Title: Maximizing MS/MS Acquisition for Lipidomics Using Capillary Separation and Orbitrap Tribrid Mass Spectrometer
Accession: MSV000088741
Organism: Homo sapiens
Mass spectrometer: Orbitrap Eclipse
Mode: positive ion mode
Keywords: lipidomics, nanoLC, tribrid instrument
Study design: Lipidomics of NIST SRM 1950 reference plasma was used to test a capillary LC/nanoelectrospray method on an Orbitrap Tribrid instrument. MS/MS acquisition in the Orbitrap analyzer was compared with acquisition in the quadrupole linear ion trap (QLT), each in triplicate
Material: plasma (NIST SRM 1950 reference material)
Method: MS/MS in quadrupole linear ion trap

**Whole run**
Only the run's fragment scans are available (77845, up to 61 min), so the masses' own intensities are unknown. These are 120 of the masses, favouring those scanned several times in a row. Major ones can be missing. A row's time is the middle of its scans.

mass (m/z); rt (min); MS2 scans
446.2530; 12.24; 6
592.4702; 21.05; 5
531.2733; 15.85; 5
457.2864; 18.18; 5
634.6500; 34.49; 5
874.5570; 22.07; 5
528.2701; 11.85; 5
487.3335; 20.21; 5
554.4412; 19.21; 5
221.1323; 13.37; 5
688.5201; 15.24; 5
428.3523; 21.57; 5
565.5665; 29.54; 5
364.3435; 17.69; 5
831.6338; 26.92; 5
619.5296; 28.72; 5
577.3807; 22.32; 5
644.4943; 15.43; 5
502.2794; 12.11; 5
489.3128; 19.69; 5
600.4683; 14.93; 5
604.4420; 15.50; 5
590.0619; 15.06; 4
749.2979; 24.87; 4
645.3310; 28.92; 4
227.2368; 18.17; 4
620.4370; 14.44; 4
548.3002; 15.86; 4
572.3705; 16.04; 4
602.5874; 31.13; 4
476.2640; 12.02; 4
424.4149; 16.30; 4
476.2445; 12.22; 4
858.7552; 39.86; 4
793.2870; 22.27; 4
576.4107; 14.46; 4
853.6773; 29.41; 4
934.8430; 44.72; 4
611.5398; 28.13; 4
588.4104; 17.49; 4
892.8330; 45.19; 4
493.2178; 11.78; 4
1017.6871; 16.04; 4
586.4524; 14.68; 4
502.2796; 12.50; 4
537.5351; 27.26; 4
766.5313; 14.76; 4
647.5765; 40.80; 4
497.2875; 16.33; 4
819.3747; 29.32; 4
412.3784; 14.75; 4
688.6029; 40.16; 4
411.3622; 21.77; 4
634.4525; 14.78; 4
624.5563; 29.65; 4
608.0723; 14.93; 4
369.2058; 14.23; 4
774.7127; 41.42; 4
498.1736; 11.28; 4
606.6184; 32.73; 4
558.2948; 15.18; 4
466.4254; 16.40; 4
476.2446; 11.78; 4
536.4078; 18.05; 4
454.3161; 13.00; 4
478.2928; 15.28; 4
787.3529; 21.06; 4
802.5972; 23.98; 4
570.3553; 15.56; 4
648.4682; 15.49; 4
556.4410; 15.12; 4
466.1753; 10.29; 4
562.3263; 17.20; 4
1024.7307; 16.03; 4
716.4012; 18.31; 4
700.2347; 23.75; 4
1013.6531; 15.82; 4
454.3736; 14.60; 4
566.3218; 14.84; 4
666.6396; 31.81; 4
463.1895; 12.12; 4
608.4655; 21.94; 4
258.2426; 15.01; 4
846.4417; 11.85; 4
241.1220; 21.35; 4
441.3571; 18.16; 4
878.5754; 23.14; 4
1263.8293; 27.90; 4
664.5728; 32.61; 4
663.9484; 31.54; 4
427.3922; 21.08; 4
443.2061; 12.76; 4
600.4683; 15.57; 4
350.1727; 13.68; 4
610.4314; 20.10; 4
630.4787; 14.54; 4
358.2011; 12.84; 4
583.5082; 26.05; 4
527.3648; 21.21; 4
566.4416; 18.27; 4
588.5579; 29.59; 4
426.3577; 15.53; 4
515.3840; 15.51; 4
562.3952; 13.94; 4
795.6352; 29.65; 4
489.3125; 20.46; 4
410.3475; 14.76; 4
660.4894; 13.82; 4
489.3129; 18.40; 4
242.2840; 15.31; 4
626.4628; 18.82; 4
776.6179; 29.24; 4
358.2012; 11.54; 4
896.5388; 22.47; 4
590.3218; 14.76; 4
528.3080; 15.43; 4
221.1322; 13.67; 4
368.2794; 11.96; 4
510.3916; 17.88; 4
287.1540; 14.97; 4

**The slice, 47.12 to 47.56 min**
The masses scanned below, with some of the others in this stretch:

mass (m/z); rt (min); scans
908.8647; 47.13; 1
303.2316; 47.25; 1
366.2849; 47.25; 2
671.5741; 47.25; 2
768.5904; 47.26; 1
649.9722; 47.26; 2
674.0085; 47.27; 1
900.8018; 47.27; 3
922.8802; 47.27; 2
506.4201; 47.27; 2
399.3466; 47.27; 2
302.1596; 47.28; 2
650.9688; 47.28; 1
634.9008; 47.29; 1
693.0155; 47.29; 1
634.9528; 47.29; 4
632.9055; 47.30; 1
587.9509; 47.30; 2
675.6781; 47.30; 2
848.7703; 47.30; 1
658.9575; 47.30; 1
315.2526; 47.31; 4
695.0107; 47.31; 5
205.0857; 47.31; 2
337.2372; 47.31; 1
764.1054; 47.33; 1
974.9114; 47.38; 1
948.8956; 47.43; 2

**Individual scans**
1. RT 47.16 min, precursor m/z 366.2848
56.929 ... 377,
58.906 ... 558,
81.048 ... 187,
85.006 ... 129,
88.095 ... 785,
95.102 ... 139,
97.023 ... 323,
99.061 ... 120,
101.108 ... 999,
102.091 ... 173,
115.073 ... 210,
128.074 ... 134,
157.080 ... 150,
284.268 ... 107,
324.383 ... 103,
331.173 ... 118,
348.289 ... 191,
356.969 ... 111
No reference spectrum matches. No formula scored well.

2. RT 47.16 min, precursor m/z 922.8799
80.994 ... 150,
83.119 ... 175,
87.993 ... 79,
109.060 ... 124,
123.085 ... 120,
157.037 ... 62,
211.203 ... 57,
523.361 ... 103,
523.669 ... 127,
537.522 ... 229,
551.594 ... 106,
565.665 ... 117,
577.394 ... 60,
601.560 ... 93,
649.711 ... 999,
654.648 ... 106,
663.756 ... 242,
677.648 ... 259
Ion formula C58H116NO6+; adduct and structure open.

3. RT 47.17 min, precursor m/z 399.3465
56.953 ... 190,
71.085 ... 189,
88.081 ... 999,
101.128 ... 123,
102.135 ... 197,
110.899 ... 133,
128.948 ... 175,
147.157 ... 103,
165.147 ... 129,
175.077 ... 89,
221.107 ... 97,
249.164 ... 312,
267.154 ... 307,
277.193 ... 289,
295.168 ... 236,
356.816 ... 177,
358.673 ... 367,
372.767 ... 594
Ion formula probably C24H47O4+. Some main peaks are unassigned, so the spectrum may be mixed.

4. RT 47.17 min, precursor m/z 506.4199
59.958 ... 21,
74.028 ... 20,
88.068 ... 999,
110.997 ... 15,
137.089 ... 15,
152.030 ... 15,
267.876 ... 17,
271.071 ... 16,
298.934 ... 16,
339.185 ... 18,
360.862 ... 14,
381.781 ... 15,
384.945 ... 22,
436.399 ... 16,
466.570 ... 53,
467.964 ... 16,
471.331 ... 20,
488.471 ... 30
Ion formula probably C31H56NO4+. A better scan would help confirm this. Some main peaks are unassigned, so the spectrum may be mixed.

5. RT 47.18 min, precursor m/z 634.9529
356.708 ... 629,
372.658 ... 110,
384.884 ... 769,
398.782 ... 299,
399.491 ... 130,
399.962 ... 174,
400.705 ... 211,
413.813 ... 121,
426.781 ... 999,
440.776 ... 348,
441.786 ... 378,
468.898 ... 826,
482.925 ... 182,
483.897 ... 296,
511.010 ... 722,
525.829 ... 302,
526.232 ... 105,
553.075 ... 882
Likely inorganic or metal-containing ion.

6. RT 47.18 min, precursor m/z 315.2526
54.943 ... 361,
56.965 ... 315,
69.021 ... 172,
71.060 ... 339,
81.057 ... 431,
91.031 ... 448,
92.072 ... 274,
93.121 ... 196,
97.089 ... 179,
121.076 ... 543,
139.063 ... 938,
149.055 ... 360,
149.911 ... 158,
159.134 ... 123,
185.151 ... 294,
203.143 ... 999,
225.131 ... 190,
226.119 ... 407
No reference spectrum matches. No formula scored well.

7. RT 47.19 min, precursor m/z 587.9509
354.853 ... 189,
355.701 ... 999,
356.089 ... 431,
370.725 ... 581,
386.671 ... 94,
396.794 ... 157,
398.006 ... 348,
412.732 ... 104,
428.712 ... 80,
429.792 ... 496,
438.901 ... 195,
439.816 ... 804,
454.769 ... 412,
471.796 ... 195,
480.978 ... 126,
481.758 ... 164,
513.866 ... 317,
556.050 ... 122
Likely inorganic or metal-containing ion.

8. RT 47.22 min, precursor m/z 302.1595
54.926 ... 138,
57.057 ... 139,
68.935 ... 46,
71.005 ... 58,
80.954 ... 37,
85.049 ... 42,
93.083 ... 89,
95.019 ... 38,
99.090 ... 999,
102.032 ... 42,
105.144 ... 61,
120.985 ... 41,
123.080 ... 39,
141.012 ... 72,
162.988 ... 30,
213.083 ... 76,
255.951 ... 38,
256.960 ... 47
Ion formula C14H24NO6+; adduct and structure open. A better scan would help confirm this.

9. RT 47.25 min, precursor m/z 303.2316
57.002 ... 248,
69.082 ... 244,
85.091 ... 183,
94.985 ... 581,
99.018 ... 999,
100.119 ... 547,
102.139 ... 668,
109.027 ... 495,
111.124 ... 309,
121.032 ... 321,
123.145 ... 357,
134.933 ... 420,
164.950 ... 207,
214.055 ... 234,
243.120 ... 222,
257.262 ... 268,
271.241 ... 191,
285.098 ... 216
Ion formula probably C20H31O2+. Some main peaks are unassigned, so the spectrum may be mixed.

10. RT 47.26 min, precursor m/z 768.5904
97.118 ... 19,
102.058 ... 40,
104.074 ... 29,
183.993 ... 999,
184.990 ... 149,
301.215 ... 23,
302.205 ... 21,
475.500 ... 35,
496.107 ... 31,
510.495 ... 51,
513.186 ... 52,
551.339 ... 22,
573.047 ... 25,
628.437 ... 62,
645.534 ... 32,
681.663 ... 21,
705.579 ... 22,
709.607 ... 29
Ion formula probably C44H83NO7P+.

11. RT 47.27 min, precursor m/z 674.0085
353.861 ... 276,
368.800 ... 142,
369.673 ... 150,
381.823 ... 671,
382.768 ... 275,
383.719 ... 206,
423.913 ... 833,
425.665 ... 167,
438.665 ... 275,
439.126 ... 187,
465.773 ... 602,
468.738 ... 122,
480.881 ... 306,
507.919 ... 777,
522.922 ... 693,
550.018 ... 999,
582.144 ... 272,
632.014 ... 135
Likely inorganic or metal-containing ion.

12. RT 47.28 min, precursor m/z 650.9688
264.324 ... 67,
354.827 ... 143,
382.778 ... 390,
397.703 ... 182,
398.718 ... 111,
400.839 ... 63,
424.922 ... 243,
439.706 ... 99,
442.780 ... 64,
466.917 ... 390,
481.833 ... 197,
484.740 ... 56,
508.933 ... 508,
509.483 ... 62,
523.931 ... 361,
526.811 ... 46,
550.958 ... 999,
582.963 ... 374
Likely inorganic or metal-containing ion.

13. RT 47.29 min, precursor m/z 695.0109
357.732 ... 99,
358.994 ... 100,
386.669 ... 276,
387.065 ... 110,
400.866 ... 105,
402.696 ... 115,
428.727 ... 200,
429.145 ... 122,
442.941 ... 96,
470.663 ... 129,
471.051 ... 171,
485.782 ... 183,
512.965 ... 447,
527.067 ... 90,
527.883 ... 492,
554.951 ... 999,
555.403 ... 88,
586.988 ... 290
Likely inorganic or metal-containing ion.

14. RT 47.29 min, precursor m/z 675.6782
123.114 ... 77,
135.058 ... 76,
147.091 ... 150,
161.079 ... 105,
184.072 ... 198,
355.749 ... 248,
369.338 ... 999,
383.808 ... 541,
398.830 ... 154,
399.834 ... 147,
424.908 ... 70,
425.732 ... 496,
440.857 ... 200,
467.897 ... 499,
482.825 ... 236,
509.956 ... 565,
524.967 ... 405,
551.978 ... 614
Likely inorganic or metal-containing ion.

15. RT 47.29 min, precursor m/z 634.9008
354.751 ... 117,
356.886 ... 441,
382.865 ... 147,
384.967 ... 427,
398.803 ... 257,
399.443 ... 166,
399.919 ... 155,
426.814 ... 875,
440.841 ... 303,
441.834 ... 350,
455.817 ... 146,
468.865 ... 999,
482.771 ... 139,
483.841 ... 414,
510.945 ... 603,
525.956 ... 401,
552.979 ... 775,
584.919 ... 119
Likely inorganic or metal-containing ion.

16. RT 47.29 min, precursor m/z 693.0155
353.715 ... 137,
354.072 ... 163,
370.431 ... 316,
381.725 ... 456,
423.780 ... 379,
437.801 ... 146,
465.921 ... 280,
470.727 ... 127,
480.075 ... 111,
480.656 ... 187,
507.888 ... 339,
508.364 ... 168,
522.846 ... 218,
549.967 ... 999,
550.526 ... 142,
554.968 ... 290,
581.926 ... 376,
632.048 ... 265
Likely inorganic or metal-containing ion.

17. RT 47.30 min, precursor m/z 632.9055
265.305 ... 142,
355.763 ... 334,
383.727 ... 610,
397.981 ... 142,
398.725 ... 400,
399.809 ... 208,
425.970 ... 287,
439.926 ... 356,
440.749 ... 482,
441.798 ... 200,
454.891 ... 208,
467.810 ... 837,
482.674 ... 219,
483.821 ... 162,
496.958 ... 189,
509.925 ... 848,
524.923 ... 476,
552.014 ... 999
Likely inorganic or metal-containing ion.

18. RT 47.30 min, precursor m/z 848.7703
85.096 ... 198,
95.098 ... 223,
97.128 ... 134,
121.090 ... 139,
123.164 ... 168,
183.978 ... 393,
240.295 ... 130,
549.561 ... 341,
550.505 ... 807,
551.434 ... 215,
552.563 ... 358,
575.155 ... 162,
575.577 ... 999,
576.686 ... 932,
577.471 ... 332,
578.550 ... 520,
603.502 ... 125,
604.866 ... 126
Ion formula probably C53H102NO6+.

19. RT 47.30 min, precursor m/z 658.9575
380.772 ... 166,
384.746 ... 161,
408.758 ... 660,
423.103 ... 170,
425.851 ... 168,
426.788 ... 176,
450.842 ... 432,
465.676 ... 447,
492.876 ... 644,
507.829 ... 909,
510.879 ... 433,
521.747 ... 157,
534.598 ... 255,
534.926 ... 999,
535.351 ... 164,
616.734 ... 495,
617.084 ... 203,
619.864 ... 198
Likely inorganic or metal-containing ion.

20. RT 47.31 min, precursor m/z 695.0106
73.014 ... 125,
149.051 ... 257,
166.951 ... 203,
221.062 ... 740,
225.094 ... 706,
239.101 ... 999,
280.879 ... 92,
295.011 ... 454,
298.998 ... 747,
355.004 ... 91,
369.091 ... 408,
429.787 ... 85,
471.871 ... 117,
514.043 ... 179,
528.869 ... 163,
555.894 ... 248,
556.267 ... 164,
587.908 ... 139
Likely inorganic or metal-containing ion. A better scan would help confirm this.

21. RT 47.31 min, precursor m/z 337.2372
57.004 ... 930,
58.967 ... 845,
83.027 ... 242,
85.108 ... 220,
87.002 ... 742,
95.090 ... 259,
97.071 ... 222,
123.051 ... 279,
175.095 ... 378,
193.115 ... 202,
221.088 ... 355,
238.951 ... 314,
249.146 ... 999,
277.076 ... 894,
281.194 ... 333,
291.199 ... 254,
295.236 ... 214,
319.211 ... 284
Ion formula probably C20H33O4+. Some main peaks are unassigned, so the spectrum may be mixed.

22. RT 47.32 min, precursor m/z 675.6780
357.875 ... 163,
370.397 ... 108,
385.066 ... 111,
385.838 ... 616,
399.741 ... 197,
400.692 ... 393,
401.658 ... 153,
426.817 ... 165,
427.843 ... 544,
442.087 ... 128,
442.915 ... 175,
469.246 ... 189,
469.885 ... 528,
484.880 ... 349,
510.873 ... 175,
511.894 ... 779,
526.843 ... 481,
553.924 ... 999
Likely inorganic or metal-containing ion.

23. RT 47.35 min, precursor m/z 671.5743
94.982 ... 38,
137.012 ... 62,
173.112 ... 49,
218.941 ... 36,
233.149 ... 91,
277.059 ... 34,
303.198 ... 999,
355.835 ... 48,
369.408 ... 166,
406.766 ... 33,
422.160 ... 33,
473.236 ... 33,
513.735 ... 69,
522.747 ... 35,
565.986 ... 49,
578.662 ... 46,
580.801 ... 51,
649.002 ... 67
Ion formula probably C45H76NaO2+. Another ion of the same compound would help confirm this.

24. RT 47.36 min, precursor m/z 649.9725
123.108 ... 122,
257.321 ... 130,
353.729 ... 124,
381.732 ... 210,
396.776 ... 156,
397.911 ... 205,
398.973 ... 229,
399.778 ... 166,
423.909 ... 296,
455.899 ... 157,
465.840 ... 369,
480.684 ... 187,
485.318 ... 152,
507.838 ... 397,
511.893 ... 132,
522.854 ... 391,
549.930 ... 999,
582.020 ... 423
Likely inorganic or metal-containing ion.

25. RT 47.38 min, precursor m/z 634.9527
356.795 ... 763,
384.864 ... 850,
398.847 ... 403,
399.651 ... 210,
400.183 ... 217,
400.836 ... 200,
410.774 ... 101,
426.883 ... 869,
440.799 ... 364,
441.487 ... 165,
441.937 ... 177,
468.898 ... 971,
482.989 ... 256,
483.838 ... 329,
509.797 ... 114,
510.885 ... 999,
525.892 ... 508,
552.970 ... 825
Likely inorganic or metal-containing ion.

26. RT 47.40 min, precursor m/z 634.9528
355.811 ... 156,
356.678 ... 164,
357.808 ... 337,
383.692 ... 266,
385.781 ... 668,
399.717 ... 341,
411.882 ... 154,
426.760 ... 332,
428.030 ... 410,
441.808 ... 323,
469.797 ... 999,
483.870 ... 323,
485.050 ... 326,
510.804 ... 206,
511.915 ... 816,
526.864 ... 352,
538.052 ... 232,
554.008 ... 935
Likely inorganic or metal-containing ion.

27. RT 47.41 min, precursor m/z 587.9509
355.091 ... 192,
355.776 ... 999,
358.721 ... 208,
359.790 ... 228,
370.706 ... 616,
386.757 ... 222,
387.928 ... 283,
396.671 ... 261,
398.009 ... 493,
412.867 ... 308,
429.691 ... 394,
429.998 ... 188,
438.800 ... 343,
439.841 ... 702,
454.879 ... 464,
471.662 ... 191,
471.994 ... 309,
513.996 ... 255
Likely inorganic or metal-containing ion.

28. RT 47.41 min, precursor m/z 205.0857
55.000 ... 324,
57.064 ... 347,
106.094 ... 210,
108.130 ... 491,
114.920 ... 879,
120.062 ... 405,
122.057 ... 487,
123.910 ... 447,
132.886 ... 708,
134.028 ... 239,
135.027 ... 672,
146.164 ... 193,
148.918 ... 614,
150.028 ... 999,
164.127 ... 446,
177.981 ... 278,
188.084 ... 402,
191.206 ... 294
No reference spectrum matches. No formula scored well.

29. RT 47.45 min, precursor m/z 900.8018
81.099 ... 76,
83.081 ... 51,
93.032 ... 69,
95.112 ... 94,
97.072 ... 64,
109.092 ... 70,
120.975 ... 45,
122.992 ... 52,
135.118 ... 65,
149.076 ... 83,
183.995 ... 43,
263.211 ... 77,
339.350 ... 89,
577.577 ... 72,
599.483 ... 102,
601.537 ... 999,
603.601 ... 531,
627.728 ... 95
Ion formula probably C57H106NO6+.
Annotated peaks:
601.537 C36H73O6+

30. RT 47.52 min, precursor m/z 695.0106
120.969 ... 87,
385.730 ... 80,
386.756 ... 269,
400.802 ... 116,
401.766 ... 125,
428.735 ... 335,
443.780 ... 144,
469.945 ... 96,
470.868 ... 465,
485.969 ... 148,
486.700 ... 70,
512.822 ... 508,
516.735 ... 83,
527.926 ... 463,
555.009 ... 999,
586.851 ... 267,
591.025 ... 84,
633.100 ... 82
Likely inorganic or metal-containing ion.

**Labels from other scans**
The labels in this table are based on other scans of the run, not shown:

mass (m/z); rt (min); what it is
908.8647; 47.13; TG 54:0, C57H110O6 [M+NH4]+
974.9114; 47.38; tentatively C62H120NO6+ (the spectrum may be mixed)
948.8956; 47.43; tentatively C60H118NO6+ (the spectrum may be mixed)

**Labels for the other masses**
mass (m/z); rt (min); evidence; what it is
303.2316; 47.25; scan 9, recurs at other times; tentatively C20H31O2+ (the spectrum may be mixed) (perhaps background, or a peak's tail)
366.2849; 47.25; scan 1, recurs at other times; not assigned (perhaps background, or a peak's tail)
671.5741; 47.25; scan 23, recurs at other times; tentatively C45H76NaO2+ (perhaps background, or a peak's tail)
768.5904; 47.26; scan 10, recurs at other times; tentatively C44H83NO7P+ (perhaps background, or a peak's tail)
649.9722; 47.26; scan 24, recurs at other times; probably an inorganic or metal-containing ion (perhaps background, or a peak's tail)
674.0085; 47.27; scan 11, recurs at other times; probably an inorganic or metal-containing ion (perhaps background, or a peak's tail)
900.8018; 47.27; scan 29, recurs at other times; tentatively C57H106NO6+ (perhaps background, or a peak's tail)
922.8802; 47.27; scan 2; probably C58H116NO6+
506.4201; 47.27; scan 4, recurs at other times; tentatively C31H56NO4+ (the spectrum may be mixed) (perhaps background, or a peak's tail)
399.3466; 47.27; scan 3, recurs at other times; tentatively C24H47O4+ (the spectrum may be mixed) (perhaps background, or a peak's tail)
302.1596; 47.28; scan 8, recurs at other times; probably C14H24NO6+ (perhaps background, or a peak's tail)
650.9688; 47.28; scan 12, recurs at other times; probably an inorganic or metal-containing ion (perhaps background, or a peak's tail)
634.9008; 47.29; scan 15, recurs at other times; probably an inorganic or metal-containing ion (perhaps background, or a peak's tail)
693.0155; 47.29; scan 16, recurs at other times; probably an inorganic or metal-containing ion (perhaps background, or a peak's tail)
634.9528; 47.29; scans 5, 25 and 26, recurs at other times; probably an inorganic or metal-containing ion (perhaps background, or a peak's tail)
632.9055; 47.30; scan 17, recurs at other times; probably an inorganic or metal-containing ion (perhaps background, or a peak's tail)
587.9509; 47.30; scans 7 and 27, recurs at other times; probably an inorganic or metal-containing ion (perhaps background, or a peak's tail)
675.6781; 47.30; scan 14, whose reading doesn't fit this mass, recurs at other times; not assigned (perhaps background, or a peak's tail)
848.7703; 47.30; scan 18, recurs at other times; tentatively C53H102NO6+ (perhaps background, or a peak's tail)
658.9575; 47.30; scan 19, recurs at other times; probably an inorganic or metal-containing ion (perhaps background, or a peak's tail)
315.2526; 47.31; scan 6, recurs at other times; not assigned (perhaps background, or a peak's tail)
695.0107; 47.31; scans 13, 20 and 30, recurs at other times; probably an inorganic or metal-containing ion (perhaps background, or a peak's tail)
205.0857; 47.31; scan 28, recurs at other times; not assigned (perhaps background, or a peak's tail)
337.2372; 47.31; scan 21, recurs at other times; tentatively C20H33O4+ (the spectrum may be mixed) (perhaps background, or a peak's tail)
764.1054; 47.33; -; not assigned